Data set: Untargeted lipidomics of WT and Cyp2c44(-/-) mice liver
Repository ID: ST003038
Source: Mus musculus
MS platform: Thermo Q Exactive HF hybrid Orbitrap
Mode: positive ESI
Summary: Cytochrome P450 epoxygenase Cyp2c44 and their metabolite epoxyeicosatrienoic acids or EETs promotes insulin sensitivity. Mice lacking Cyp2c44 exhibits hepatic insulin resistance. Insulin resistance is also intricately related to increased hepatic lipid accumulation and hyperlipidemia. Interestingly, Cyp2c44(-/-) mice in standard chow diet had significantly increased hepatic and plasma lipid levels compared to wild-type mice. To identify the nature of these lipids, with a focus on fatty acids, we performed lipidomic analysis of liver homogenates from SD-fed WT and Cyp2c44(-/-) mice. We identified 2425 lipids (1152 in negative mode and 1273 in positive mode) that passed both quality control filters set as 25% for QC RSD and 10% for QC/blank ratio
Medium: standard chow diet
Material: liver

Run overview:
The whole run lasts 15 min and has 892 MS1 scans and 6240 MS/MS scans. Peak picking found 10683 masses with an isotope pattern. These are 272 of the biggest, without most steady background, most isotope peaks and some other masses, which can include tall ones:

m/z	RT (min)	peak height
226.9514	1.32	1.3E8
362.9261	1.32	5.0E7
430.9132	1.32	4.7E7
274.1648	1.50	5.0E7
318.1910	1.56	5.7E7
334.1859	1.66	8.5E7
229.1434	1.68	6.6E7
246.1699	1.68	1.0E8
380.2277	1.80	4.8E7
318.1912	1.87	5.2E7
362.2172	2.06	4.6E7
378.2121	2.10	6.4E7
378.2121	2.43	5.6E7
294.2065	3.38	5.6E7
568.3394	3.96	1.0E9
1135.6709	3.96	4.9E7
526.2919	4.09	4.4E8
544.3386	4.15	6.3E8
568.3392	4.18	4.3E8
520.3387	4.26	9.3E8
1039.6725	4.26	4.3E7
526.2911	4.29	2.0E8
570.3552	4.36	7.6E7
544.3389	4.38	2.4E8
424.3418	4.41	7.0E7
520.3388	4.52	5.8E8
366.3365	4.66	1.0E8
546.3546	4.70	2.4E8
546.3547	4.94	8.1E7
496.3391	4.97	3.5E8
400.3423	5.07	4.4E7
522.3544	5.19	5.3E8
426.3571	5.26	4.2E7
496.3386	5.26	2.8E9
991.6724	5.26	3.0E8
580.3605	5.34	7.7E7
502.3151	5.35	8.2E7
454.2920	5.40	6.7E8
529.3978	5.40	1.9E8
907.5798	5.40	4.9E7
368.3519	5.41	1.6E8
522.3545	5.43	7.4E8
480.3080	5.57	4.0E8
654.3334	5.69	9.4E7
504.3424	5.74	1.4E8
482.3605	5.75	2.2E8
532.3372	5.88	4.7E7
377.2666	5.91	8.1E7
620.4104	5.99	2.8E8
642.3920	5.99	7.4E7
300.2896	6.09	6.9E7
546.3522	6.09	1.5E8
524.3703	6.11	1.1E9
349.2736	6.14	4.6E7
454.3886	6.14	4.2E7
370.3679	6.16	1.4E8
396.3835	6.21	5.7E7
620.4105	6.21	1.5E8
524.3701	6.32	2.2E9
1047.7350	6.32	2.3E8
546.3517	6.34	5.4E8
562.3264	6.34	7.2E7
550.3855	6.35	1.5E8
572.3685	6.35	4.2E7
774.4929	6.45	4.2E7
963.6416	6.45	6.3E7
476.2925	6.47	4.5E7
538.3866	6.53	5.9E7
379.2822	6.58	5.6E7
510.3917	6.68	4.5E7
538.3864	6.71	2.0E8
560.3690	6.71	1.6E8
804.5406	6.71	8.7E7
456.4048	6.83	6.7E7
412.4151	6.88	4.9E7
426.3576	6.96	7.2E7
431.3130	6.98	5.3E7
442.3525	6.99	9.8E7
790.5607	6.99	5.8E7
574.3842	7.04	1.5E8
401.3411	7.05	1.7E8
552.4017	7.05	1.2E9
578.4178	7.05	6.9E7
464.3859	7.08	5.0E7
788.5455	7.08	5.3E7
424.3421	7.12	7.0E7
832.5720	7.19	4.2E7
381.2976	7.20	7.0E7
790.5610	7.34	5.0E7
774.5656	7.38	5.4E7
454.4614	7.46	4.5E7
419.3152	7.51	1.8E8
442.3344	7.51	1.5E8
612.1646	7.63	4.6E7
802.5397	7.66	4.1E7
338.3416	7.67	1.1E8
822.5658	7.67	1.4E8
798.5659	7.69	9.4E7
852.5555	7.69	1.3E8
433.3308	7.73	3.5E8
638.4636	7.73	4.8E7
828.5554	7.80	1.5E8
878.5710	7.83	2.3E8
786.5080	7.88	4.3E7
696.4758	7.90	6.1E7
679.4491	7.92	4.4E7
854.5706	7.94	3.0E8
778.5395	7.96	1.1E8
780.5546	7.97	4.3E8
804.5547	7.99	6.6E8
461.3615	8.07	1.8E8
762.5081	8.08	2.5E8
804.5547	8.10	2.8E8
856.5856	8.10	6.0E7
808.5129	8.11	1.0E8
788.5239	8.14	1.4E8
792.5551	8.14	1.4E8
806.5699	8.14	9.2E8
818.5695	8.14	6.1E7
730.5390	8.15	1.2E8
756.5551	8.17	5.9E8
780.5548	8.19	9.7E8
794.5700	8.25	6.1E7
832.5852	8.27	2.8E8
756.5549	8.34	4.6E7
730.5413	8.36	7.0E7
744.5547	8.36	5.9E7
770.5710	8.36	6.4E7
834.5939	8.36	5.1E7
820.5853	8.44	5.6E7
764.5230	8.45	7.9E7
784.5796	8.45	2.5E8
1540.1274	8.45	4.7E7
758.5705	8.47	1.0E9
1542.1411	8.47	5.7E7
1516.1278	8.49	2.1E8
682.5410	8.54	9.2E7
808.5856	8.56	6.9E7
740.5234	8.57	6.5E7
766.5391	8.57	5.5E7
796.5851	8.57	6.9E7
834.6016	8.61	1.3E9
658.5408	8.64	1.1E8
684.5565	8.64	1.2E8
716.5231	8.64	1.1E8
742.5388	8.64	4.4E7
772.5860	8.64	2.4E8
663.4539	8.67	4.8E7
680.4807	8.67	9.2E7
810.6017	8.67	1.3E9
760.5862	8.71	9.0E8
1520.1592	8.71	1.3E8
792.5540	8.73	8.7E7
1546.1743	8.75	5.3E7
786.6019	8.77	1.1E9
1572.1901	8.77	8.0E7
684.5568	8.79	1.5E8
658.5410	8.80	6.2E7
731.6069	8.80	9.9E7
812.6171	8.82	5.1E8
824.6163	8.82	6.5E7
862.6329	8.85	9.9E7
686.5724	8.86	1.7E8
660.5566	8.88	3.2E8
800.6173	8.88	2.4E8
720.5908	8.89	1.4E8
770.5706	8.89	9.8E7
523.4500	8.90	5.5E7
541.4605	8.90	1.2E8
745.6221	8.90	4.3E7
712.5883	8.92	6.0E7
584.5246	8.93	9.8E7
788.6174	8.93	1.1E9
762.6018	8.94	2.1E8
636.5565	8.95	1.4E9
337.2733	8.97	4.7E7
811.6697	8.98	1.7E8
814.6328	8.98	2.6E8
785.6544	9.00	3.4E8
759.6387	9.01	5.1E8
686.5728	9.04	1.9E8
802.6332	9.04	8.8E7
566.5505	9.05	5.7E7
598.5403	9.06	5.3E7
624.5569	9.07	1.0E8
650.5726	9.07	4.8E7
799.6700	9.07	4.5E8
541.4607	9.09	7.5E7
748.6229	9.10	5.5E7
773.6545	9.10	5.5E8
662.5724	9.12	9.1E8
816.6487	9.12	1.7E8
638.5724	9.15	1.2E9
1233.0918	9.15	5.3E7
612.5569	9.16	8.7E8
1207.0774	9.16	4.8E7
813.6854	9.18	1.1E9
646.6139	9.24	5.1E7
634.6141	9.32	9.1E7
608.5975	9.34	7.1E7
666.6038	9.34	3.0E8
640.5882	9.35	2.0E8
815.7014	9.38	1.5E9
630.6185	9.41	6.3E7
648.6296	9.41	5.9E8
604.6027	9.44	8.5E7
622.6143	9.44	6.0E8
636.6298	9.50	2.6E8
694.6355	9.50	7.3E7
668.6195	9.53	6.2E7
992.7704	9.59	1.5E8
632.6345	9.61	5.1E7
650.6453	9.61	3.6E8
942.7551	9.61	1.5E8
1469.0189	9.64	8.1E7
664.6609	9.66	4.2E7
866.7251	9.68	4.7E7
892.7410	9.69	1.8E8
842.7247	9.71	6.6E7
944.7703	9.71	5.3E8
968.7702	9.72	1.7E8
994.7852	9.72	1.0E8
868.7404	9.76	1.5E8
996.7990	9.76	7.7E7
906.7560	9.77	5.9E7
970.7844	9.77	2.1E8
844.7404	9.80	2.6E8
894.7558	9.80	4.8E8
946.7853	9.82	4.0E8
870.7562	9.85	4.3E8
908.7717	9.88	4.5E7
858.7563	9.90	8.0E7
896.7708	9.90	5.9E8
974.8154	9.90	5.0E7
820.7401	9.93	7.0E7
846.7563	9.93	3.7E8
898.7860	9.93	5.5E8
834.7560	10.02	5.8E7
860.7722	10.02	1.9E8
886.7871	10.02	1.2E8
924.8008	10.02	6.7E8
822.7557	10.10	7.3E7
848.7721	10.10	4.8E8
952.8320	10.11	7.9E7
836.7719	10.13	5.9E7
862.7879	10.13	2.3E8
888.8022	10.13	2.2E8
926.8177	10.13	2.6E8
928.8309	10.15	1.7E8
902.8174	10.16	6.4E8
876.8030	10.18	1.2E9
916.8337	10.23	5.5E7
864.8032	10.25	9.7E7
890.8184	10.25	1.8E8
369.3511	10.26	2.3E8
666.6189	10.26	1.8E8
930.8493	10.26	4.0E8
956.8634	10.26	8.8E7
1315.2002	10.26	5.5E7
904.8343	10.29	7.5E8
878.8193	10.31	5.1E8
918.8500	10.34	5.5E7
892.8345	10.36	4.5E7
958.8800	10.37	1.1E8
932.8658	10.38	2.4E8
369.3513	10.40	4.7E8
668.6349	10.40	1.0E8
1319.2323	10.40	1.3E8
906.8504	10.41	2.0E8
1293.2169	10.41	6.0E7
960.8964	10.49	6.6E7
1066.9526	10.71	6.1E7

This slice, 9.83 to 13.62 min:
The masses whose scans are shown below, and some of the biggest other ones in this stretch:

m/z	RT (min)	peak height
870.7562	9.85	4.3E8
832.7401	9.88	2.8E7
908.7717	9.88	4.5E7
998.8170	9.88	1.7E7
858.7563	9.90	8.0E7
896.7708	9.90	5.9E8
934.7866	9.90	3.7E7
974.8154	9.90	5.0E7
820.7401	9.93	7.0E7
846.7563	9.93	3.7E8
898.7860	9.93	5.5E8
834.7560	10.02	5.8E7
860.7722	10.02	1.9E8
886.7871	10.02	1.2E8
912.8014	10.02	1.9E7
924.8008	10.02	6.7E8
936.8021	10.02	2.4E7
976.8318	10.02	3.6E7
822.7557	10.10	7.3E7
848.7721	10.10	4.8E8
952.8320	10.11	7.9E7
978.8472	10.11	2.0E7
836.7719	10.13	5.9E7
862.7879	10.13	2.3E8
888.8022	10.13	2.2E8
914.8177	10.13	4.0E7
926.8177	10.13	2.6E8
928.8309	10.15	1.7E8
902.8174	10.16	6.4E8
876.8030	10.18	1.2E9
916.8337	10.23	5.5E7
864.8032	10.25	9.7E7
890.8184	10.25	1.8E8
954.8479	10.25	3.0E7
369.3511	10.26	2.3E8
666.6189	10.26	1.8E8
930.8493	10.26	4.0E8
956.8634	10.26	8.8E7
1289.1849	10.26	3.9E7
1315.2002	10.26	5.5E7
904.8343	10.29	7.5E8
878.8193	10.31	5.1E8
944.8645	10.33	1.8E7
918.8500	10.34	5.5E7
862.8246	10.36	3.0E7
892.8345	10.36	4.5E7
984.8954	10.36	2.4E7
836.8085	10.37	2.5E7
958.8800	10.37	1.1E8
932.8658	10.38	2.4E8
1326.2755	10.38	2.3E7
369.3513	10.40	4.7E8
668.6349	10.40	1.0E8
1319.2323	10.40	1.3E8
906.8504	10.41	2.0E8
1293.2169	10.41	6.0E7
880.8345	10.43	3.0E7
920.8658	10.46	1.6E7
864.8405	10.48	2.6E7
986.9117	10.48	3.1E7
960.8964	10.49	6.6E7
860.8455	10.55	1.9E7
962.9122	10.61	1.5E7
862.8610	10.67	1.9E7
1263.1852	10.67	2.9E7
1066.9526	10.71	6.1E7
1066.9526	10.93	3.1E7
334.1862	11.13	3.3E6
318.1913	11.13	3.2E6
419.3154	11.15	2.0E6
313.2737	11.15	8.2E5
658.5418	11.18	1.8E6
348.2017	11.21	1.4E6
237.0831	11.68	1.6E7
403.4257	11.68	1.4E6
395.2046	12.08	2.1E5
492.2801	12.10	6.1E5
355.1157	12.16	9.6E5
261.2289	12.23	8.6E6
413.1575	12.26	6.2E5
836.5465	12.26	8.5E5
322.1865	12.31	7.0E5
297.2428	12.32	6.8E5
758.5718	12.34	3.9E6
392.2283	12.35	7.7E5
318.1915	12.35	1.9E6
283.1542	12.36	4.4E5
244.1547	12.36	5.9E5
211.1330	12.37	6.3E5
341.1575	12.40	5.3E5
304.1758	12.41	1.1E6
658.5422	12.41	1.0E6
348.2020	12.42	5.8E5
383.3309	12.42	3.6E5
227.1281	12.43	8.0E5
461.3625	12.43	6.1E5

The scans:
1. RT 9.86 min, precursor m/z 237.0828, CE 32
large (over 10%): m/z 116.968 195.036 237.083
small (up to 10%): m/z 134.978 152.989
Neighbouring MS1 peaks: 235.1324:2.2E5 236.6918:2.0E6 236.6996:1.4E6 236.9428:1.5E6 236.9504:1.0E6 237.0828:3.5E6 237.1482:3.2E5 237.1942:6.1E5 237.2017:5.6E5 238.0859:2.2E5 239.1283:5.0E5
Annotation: Reads as inorganic or metal-containing ion. Estimated probability 0.93. The spectrum may be mixed.

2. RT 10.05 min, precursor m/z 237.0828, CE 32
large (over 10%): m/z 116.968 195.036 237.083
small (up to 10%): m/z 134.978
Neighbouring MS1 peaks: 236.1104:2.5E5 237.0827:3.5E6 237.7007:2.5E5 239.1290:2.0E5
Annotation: Reads as inorganic or metal-containing ion. Estimated probability 0.93.

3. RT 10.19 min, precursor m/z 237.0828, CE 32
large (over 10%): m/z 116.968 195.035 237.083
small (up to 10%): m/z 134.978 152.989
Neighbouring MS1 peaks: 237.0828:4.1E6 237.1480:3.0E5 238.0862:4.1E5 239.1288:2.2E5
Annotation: Reads as inorganic or metal-containing ion. Estimated probability 0.93.

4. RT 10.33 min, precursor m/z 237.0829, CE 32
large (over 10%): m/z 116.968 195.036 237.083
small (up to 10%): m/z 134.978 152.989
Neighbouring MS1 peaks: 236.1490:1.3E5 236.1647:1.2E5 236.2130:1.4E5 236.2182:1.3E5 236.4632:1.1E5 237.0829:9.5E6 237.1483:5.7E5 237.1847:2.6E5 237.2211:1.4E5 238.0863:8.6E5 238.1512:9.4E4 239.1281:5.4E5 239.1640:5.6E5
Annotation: Reads as inorganic or metal-containing ion. Estimated probability 0.93.

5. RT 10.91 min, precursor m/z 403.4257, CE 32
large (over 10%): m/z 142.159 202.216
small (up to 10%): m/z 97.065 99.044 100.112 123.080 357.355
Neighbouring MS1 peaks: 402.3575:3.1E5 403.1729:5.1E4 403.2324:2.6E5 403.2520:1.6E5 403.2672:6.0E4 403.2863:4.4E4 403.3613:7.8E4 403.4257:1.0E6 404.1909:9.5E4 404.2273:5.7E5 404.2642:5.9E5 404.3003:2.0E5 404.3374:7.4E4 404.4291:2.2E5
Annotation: Assigned ions: 202.216 C12H28NO+, 142.159 C9H20N+, 100.112 C6H14N+, 97.065 C6H9O+. Best ion formula, uncertain: C24H55N2O2+. Estimated probability 0.58.

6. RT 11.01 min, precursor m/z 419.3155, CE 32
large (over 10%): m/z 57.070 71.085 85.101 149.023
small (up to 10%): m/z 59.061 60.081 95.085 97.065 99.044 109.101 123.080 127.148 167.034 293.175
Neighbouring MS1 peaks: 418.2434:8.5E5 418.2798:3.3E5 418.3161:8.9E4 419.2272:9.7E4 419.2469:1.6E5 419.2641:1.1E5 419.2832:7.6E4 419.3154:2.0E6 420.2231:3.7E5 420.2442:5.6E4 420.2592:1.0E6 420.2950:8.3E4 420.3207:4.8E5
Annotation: Fragments: 149.023 C8H5O3+, 85.101 C6H13+, 71.085 C5H11+. C26H43O4+; most likely C26H42O4 as [M+H]+. No structure assigned. Estimated probability 0.94. Likely class: Benzene and substituted derivatives.

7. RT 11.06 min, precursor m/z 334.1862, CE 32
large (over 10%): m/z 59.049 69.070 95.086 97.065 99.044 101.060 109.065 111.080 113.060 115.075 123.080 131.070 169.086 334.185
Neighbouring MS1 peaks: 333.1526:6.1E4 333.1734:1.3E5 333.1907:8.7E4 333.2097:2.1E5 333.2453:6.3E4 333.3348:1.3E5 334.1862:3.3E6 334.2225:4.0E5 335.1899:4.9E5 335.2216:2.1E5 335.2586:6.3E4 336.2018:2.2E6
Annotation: Assigned ions: 131.070 C6H11O3+, 115.075 C6H11O2+, 113.060 C6H9O2+, 101.060 C5H9O2+, 97.065 C6H9O+, 95.086 C7H11+. Composition C15H28NO7+; not identified further. Estimated probability 0.98.

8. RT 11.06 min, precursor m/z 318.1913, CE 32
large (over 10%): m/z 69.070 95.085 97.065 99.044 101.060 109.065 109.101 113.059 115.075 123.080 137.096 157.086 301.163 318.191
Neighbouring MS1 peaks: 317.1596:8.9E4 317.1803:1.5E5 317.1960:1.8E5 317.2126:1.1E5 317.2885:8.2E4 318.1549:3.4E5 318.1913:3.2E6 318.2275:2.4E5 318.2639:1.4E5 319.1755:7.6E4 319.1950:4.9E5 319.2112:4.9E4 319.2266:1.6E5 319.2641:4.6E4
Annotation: Fragments: 301.163 C15H25O6+, 113.059 C6H9O2+, 99.044 C5H7O2+, 97.065 C6H9O+. Composition C15H28NO6+; not identified further. Estimated probability 0.98.

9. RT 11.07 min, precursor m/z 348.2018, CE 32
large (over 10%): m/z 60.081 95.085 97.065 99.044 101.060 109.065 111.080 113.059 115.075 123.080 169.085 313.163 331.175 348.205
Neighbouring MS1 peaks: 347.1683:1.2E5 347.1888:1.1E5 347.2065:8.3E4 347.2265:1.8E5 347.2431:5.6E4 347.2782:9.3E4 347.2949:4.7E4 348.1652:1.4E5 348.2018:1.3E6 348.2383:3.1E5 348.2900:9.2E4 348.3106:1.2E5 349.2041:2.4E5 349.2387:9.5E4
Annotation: Assigned product ions: 169.085 C9H13O3+, 97.065 C6H9O+. Composition C16H30NO7+; not identified further. Estimated probability 0.98.

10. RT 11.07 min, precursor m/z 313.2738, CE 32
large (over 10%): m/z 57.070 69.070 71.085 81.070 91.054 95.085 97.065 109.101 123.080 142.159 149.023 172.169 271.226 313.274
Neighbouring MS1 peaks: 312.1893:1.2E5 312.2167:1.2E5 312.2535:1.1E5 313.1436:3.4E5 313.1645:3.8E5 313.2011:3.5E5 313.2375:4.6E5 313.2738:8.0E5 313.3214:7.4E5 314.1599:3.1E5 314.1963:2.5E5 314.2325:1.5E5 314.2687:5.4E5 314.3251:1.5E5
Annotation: Fragment formulas: 109.101 C8H13+, 95.085 C7H11+, 91.054 C7H7+. Composition C19H37O3+; not identified further. May be an in-source fragment. Estimated probability 1.00.

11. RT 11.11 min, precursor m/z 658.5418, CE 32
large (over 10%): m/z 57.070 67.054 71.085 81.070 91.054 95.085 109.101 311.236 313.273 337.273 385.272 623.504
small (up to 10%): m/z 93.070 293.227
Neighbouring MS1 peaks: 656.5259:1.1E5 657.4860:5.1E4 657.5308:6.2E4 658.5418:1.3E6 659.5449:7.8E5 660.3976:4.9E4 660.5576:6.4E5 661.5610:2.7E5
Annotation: Assigned ions: 623.504 C41H67O4+, 313.273 C19H37O3+, 95.085 C7H11+, 81.070 C6H9+, 67.054 C5H7+, 57.070 C4H9+. Best ion formula, uncertain: C41H72NO5+.

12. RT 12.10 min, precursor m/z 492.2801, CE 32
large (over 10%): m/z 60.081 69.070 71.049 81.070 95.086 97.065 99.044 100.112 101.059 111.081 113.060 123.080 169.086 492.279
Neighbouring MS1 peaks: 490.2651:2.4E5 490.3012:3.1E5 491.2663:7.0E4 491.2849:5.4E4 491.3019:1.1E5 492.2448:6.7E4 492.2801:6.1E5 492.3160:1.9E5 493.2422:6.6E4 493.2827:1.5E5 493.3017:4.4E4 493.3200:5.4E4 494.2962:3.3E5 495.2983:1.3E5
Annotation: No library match. Tentative formulas, best first: C23H42NO10+ 0.57; C27H42NO5S+ 0.12. Assuming C23H42NO10+: peaks explained: 99.044 C5H7O2+, 97.065 C6H9O+.

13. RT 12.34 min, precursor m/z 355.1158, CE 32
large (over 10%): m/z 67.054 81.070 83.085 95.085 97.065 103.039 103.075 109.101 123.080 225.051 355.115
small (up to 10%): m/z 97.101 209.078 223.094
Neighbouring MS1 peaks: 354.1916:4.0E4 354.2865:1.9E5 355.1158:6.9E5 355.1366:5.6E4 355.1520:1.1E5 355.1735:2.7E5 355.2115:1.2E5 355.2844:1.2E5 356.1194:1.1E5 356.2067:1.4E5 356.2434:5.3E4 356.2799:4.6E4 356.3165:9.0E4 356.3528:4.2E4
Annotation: C15H24KO7+; most likely C15H24O7 as [M+K]+. No structure assigned. This ion alone may not settle the call. Estimated probability 0.83. The spectrum may be mixed.

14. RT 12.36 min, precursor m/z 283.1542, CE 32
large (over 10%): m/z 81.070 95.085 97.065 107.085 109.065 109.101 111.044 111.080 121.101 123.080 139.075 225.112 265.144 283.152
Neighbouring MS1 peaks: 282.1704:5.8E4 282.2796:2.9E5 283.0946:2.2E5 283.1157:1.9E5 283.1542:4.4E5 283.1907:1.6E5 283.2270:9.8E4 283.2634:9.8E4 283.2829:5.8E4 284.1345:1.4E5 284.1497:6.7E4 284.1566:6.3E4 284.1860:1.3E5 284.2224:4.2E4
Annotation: Fragment formulas: 265.144 C15H21O4+, 109.101 C8H13+, 107.085 C8H11+, 97.065 C6H9O+, 95.085 C7H11+, 81.070 C6H9+. C15H23O5+; most likely C15H22O5 as [M+H]+. No structure assigned. Estimated probability 0.78. The spectrum may be mixed.

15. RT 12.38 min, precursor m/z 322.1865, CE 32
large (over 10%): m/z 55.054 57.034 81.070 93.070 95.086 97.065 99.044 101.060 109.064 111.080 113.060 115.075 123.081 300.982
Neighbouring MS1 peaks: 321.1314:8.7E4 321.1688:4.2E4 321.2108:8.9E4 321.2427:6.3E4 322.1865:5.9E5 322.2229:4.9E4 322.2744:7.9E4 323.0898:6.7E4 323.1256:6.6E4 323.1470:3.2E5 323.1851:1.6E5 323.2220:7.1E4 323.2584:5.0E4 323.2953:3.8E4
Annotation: Fragments: 111.080 C7H11O+, 99.044 C5H7O2+. C14H28NO7+; most likely C14H24O7 as [M+NH4]+. No structure assigned. Estimated probability 0.73.

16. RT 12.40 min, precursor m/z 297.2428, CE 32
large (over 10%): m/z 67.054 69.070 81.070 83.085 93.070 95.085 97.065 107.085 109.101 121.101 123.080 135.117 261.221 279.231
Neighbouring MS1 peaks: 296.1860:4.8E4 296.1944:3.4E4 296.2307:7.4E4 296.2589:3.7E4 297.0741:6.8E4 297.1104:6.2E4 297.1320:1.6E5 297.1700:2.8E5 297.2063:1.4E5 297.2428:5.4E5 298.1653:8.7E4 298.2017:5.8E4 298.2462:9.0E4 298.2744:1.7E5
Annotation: Fragments: 279.231 C18H31O2+, 109.101 C8H13+, 95.085 C7H11+. Composition C18H33O3+; not identified further. Estimated probability 1.00.

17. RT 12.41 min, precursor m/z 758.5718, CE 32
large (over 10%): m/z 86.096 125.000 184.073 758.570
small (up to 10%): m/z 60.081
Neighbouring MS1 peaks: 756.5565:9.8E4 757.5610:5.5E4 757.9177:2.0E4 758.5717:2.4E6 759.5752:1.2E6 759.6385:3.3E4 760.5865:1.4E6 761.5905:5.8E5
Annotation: Peaks explained: 184.073 C5H15NO4P+, 125.000 C2H6O4P+, 86.096 C5H12N+. Level 3: PC 34:2 | C42H80NO8P | [M+H]+. Sum composition; the individual chains are not resolved.

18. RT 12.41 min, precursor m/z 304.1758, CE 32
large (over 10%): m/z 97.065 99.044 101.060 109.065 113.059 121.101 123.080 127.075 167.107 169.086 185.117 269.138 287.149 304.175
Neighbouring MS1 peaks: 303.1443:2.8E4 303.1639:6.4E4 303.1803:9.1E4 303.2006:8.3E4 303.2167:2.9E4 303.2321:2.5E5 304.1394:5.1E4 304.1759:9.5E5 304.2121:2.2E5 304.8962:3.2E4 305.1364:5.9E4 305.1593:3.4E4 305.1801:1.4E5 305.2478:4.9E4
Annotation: Peaks explained: 287.149 C14H23O6+, 269.138 C14H21O5+, 169.086 C9H13O3+, 113.059 C6H9O2+, 99.044 C5H7O2+, 97.065 C6H9O+. C14H26NO6+; most likely C14H22O6 as [M+NH4]+. No structure assigned. Estimated probability 0.96.

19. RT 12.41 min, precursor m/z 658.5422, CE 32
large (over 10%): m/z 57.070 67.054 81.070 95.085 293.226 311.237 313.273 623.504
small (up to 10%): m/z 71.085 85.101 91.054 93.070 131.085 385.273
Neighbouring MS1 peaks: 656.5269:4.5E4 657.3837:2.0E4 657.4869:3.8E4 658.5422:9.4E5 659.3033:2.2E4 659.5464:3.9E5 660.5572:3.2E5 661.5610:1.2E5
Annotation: Assigned product ions: 623.504 C41H67O4+, 313.273 C19H37O3+, 95.085 C7H11+, 57.070 C4H9+. Level 3: DG 16:0_22:6 | C41H68O5 | [M+NH4]+.

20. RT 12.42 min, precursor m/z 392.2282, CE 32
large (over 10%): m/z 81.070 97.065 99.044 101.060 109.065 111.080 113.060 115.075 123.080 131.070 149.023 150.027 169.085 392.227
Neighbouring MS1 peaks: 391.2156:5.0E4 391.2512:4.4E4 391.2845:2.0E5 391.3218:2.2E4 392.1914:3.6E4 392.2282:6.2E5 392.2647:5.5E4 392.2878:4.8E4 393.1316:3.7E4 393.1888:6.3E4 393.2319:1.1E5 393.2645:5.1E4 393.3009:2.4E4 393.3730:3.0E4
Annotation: Peaks explained: 149.023 C8H5O3+, 113.060 C6H9O2+, 99.044 C5H7O2+, 97.065 C6H9O+. C18H34NO8+; most likely C18H30O8 as [M+NH4]+. No structure assigned. Estimated probability 0.96.

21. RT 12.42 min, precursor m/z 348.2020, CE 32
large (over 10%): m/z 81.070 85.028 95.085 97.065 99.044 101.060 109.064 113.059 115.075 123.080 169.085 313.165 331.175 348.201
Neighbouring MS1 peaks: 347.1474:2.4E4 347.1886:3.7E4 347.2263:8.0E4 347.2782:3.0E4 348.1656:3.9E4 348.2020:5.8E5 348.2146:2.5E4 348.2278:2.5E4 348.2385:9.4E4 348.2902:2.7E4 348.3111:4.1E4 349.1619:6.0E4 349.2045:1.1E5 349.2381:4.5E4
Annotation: Fragments: 331.175 C16H27O7+, 169.085 C9H13O3+, 113.059 C6H9O2+, 109.064 C7H9O+, 101.060 C5H9O2+, 97.065 C6H9O+. Composition C16H30NO7+; not identified further. Estimated probability 0.98.

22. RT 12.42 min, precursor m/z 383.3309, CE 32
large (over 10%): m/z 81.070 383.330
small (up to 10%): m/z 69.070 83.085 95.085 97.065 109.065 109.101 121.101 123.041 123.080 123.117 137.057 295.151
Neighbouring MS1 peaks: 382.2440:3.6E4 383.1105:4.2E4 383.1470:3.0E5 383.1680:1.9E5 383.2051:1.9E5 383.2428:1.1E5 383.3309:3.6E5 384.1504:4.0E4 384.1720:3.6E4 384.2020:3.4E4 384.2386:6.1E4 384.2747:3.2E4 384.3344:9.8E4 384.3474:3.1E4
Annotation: Peaks explained: 97.065 C6H9O+, 95.085 C7H11+, 81.070 C6H9+. Best ion formula, uncertain: C27H43O+. Estimated probability 0.72. The spectrum may be mixed.
Ranked candidates for C27H42O [M+H]+: CC(C)CCCC(C)C1CCC2C3=CC=C4CC(=O)CCC4(C)C3CCC21C (0.43) | 3,5-cholestadien-7-one, CC(C)CCCC(C)C1CCC2C3C(=O)C=C4C=CCCC4(C)C3CCC12C (0.08) | CC(C)CCCC(C)C1CCC2C3CC(=O)C4=CC=CCC4(C)C3CCC12C (0.06) | CC(C)CCCC(C)C1CCC2C3C(C=O)=C4C=CCCC4(C)C3CCC12C (0.03) | other (0.40)

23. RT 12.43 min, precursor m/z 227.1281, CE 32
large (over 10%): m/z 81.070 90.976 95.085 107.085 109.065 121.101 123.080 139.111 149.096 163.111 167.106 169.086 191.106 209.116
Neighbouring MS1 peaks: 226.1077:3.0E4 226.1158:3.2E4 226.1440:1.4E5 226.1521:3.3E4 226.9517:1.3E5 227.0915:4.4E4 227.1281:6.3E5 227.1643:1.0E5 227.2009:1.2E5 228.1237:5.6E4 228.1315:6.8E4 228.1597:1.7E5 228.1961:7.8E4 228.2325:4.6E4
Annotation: Assigned ions: 169.086 C9H13O3+, 109.065 C7H9O+. Composition C12H19O4+; not identified further. Estimated probability 0.99.

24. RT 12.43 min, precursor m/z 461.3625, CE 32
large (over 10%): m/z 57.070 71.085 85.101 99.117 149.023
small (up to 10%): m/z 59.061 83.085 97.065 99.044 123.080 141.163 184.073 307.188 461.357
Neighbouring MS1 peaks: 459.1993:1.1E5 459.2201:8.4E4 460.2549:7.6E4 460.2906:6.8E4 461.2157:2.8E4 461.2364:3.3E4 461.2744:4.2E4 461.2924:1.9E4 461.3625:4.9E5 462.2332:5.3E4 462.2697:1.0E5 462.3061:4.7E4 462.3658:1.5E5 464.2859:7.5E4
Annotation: Assigned ions: 85.101 C6H13+, 71.085 C5H11+. Tentatively CC(C)CCCCCCCCOC(=O)c1ccccc1C(=O)OCCCCCCCC(C)C or a related isomer (C29H48O4, [M+H]+). Estimated probability 0.51.
Ranked candidates for C29H48O4 [M+H]+: CC(C)CCCCCCCCOC(=O)c1ccccc1C(=O)OCCCCCCCC(C)C (0.09) | 1-O-decyl 2-O-undecyl benzene-1,2-dicarboxylate, CCCCCCCCCCCOC(=O)c1ccccc1C(=O)OCCCCCCCCCC (0.08) | CC(C)CCCCCCCCCCOC(=O)c1ccccc1C(=O)OCCCCCC(C)C (0.05) | 1-O-decyl 2-O-(9-methyldecyl) benzene-1,2-dicarboxylate, CCCCCCCCCCOC(=O)c1ccccc1C(=O)OCCCCCCCCC(C)C (0.04) | 2-O-(8-methylnonyl) 1-O-undecyl benzene-1,2-dicarboxylate, CCCCCCCCCCCOC(=O)c1ccccc1C(=O)OCCCCCCCC(C)C (0.03) | other (0.71)

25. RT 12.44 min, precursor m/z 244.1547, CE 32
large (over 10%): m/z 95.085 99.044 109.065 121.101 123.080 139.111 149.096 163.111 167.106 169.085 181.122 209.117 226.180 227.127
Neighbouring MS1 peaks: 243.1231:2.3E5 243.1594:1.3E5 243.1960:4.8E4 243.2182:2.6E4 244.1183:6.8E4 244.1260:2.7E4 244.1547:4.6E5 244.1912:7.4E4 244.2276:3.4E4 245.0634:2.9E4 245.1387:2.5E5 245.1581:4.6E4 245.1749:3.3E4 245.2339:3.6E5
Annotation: Fragment formulas: 227.127 C12H19O4+, 209.117 C12H17O3+, 169.085 C9H13O3+, 167.106 C10H15O2+, 149.096 C10H13O+, 109.065 C7H9O+. Composition C12H22NO4+; not identified further. Estimated probability 1.00.

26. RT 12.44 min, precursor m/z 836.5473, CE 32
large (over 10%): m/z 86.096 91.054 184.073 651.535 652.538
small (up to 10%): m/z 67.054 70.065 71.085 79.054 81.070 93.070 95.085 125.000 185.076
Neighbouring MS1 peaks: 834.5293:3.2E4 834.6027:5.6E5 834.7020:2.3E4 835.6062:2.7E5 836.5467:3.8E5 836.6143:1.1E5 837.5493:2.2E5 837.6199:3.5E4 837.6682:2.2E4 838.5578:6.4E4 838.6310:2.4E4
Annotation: Peaks explained: 91.054 C7H7+, 67.054 C5H7+. [M+H]+ of PS 40:6, C46H78NO10P (rule-based lipid annotation). Sum composition; the individual chains are not resolved.

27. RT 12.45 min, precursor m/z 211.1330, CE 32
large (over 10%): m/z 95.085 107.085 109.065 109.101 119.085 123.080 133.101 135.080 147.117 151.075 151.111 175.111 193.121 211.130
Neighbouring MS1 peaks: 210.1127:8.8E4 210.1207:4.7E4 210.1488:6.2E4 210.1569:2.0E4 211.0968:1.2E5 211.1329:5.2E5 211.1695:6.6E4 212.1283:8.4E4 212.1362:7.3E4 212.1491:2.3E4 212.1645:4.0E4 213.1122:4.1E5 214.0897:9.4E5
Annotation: Peaks explained: 193.121 C12H17O2+, 151.111 C10H15O+, 147.117 C11H15+, 107.085 C8H11+. Composition C12H19O3+; not identified further. Estimated probability 1.00.

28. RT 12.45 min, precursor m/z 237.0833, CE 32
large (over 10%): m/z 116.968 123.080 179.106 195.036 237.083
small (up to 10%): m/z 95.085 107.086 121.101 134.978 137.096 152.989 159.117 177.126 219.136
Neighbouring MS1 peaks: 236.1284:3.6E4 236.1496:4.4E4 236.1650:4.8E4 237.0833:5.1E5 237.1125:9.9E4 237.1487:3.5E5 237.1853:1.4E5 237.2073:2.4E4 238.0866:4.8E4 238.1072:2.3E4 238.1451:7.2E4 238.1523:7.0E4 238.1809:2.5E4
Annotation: Reads as inorganic or metal-containing ion. This scan alone may not settle the call. Estimated probability 0.91. The spectrum may be mixed.

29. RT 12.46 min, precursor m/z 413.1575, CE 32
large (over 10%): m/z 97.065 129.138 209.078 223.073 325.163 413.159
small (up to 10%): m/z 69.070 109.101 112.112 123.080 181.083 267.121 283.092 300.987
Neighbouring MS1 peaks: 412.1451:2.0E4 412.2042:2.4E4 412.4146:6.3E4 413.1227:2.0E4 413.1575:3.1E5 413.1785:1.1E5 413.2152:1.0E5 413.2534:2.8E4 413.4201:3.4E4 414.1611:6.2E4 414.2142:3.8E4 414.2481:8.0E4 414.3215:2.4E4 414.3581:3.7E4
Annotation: C18H30KO8+; most likely C18H30O8 as [M+K]+. No structure assigned. This ion alone may not settle the call. Estimated probability 0.90.

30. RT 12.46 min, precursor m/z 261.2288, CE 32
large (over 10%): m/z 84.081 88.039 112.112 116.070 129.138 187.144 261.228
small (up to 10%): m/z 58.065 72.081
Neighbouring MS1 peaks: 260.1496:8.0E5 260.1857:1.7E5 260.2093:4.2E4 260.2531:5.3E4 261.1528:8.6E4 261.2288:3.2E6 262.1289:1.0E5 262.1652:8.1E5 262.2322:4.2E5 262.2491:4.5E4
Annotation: Assigned ions: 187.144 C9H19N2O2+, 129.138 C7H17N2+, 112.112 C7H14N+. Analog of N1-acetylspermine (CC(=O)NCCCNCCCCNCCCN); mass difference +15.9949, +O. 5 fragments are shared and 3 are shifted. That gives C12H28N4O2 ([M+H]+). Probably an extra oxygen (hydroxylated or oxidized form); the site is not known. The link is tentative.

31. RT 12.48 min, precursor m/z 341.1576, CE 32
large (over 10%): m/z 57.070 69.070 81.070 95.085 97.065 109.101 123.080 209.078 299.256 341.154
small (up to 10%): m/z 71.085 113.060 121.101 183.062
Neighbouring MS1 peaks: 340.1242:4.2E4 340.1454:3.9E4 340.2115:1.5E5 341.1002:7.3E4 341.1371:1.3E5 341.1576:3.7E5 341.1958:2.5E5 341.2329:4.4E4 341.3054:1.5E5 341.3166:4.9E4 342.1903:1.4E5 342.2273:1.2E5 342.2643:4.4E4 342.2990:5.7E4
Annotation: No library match. Tentative formulas, best first: C15H26NaO7+ 0.47. Fragments with one fitting formula: 109.101 C8H13+, 95.085 C7H11+, 81.070 C6H9+, 69.070 C5H9+, 57.070 C4H9+. The spectrum may be mixed.

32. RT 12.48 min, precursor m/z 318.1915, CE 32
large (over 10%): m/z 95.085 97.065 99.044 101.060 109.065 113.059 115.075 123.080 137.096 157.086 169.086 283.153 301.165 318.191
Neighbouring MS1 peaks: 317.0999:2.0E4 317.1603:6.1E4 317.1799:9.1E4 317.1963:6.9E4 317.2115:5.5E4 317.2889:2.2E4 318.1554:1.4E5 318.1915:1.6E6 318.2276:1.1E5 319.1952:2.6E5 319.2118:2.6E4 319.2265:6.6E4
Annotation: Composition C15H28NO6+; not identified further. Estimated probability 0.98.

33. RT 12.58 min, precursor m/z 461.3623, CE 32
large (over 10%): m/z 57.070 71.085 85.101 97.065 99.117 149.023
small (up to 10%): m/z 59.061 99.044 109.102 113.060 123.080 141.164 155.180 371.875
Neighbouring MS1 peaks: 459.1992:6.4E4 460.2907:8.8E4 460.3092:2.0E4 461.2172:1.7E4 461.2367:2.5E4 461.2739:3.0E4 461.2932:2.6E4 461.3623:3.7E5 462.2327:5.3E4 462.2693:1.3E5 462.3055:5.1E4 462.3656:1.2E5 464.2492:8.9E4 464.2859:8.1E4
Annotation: Peaks explained: 85.101 C6H13+, 71.085 C5H11+, 57.070 C4H9+. Tentatively CC(C)CCCCCCCCOC(=O)c1ccccc1C(=O)OCCCCCCCC(C)C or a related isomer (C29H48O4, [M+H]+). Estimated probability 0.51.
Ranked candidates for C29H48O4 [M+H]+: CC(C)CCCCCCCCOC(=O)c1ccccc1C(=O)OCCCCCCCC(C)C (0.09) | 1-O-decyl 2-O-undecyl benzene-1,2-dicarboxylate, CCCCCCCCCCCOC(=O)c1ccccc1C(=O)OCCCCCCCCCC (0.08) | CC(C)CCCCCCCCCCOC(=O)c1ccccc1C(=O)OCCCCCC(C)C (0.05) | 1-O-decyl 2-O-(9-methyldecyl) benzene-1,2-dicarboxylate, CCCCCCCCCCOC(=O)c1ccccc1C(=O)OCCCCCCCCC(C)C (0.04) | 2-O-(8-methylnonyl) 1-O-undecyl benzene-1,2-dicarboxylate, CCCCCCCCCCCOC(=O)c1ccccc1C(=O)OCCCCCCCC(C)C (0.03) | other (0.71)

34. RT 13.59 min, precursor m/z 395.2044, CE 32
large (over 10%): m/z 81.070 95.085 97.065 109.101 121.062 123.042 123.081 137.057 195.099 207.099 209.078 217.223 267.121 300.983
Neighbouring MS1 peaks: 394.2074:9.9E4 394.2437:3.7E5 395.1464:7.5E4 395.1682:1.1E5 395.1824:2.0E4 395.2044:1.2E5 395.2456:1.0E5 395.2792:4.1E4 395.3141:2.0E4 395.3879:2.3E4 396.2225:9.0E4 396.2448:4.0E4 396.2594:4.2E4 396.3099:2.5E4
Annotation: Assigned ions: 209.078 C9H14NaO4+, 207.099 C10H16NaO3+, 137.057 C6H10NaO2+, 97.065 C6H9O+. C19H32NaO7+; most likely C19H32O7 as [M+Na]+. No structure assigned. Estimated probability 0.77. The spectrum may be mixed.

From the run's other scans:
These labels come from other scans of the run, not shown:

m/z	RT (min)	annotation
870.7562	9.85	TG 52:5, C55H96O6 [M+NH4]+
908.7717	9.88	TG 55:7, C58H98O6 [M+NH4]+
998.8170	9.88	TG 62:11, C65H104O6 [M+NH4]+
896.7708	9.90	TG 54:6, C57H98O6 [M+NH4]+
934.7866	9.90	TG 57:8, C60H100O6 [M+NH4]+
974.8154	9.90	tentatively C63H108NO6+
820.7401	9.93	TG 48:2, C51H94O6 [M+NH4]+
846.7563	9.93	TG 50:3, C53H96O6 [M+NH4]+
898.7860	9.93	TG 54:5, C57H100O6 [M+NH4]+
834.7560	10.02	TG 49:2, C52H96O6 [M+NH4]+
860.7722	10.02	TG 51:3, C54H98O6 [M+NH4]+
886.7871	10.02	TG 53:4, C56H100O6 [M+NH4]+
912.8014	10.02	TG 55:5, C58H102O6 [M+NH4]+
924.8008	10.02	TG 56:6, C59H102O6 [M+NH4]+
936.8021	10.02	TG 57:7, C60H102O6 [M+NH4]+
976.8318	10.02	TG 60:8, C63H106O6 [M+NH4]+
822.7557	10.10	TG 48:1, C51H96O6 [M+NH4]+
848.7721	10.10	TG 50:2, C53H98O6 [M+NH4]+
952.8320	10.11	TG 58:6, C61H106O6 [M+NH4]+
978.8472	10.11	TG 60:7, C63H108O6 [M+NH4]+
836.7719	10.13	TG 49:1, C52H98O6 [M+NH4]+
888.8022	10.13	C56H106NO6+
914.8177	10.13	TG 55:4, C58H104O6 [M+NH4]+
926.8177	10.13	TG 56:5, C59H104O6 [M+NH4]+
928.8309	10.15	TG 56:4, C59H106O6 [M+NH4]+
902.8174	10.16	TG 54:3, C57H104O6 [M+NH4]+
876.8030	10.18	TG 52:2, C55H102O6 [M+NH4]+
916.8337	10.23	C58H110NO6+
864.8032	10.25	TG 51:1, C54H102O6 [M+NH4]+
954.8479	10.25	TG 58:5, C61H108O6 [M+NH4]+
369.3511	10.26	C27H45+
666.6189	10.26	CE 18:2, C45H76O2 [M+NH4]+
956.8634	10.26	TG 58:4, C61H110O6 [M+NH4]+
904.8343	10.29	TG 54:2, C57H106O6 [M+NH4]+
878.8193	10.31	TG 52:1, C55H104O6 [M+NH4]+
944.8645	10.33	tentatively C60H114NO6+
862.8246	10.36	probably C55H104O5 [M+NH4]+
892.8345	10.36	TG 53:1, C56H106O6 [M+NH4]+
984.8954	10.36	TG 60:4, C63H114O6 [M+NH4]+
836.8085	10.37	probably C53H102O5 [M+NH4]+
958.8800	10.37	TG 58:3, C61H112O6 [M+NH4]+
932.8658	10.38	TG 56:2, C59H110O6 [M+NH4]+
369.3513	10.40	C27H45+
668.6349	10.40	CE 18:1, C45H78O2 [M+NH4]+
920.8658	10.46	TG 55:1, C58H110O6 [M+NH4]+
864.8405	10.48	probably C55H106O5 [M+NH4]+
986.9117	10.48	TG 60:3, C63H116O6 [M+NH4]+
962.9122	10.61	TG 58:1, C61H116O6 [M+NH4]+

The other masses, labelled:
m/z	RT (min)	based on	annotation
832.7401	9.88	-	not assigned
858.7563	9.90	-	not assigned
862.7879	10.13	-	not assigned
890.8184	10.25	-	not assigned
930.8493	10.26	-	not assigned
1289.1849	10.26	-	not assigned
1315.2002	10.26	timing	probably [2M+NH4]+ of the molecule that gives 666.6189 (CE 18:2)
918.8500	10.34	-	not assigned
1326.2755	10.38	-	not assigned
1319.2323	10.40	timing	probably [2M+NH4]+ of the molecule that gives 668.6349 (CE 18:1)
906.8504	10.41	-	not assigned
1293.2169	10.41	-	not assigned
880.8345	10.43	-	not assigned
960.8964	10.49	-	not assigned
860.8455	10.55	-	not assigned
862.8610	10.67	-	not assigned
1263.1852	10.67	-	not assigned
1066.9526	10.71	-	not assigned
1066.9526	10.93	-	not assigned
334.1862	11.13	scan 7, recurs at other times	C15H28NO7+ (perhaps background, or a peak's tail)
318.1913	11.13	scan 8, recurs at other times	C15H28NO6+ (perhaps background, or a peak's tail)
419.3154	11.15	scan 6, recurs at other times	probably C26H42O4 [M+H]+ (perhaps background, or a peak's tail)
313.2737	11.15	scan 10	C19H37O3+
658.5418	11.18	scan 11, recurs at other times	tentatively C41H72NO5+ (perhaps background, or a peak's tail)
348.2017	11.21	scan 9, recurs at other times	C16H30NO7+ (perhaps background, or a peak's tail)
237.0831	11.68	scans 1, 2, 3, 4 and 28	probably an inorganic or metal-containing ion
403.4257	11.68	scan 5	tentatively C24H55N2O2+
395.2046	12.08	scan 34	probably C19H32O7 [M+Na]+ (the spectrum may be mixed)
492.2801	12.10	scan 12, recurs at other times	not assigned (perhaps background, or a peak's tail)
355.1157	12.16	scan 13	probably C15H24O7 [M+K]+ (the spectrum may be mixed)
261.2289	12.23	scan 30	probably C12H28N4O2 [M+H]+
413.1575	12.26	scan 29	probably C18H30O8 [M+K]+
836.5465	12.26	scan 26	PS 40:6, C46H78NO10P [M+H]+
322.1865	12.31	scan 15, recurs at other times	probably C14H24O7 [M+NH4]+ (perhaps background, or a peak's tail)
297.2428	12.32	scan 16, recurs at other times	C18H33O3+ (perhaps background, or a peak's tail)
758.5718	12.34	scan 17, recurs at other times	PC 34:2, C42H80NO8P [M+H]+ (perhaps background, or a peak's tail)
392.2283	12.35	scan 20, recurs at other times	probably C18H30O8 [M+NH4]+ (perhaps background, or a peak's tail)
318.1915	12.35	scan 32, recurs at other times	C15H28NO6+ (perhaps background, or a peak's tail)
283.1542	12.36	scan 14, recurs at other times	probably C15H22O5 [M+H]+ (the spectrum may be mixed) (perhaps background, or a peak's tail)
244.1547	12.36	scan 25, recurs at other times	C12H22NO4+ (perhaps background, or a peak's tail)
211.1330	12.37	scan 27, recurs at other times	C12H19O3+ (perhaps background, or a peak's tail)
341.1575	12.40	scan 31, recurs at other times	not assigned (perhaps background, or a peak's tail)
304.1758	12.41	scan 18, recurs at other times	probably C14H22O6 [M+NH4]+ (perhaps background, or a peak's tail)
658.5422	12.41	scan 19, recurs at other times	DG 16:0_22:6, C41H68O5 [M+NH4]+ (perhaps background, or a peak's tail)
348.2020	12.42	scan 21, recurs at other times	C16H30NO7+ (perhaps background, or a peak's tail)
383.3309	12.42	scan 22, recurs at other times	tentatively C27H43O+ (the spectrum may be mixed) (perhaps background, or a peak's tail)
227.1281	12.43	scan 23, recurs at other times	C12H19O4+ (perhaps background, or a peak's tail)
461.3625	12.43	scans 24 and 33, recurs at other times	tentatively CC(C)CCCCCCCCOC(=O)c1ccccc1C(=O)OCCCCCCCC(C)C or an isomer, C29H48O4 [M+H]+, usually a lab contaminant (perhaps background, or a peak's tail)

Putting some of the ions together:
- At 10.26 min, 2 masses probably come from one molecule, CE 18:2 (C45H76O2): 666.6189 [M+NH4]+ and 1315.2002 [2M+NH4]+.
- At 10.40 min, 2 masses probably come from one molecule, CE 18:1 (C45H78O2): 668.6349 [M+NH4]+ and 1319.2323 [2M+NH4]+.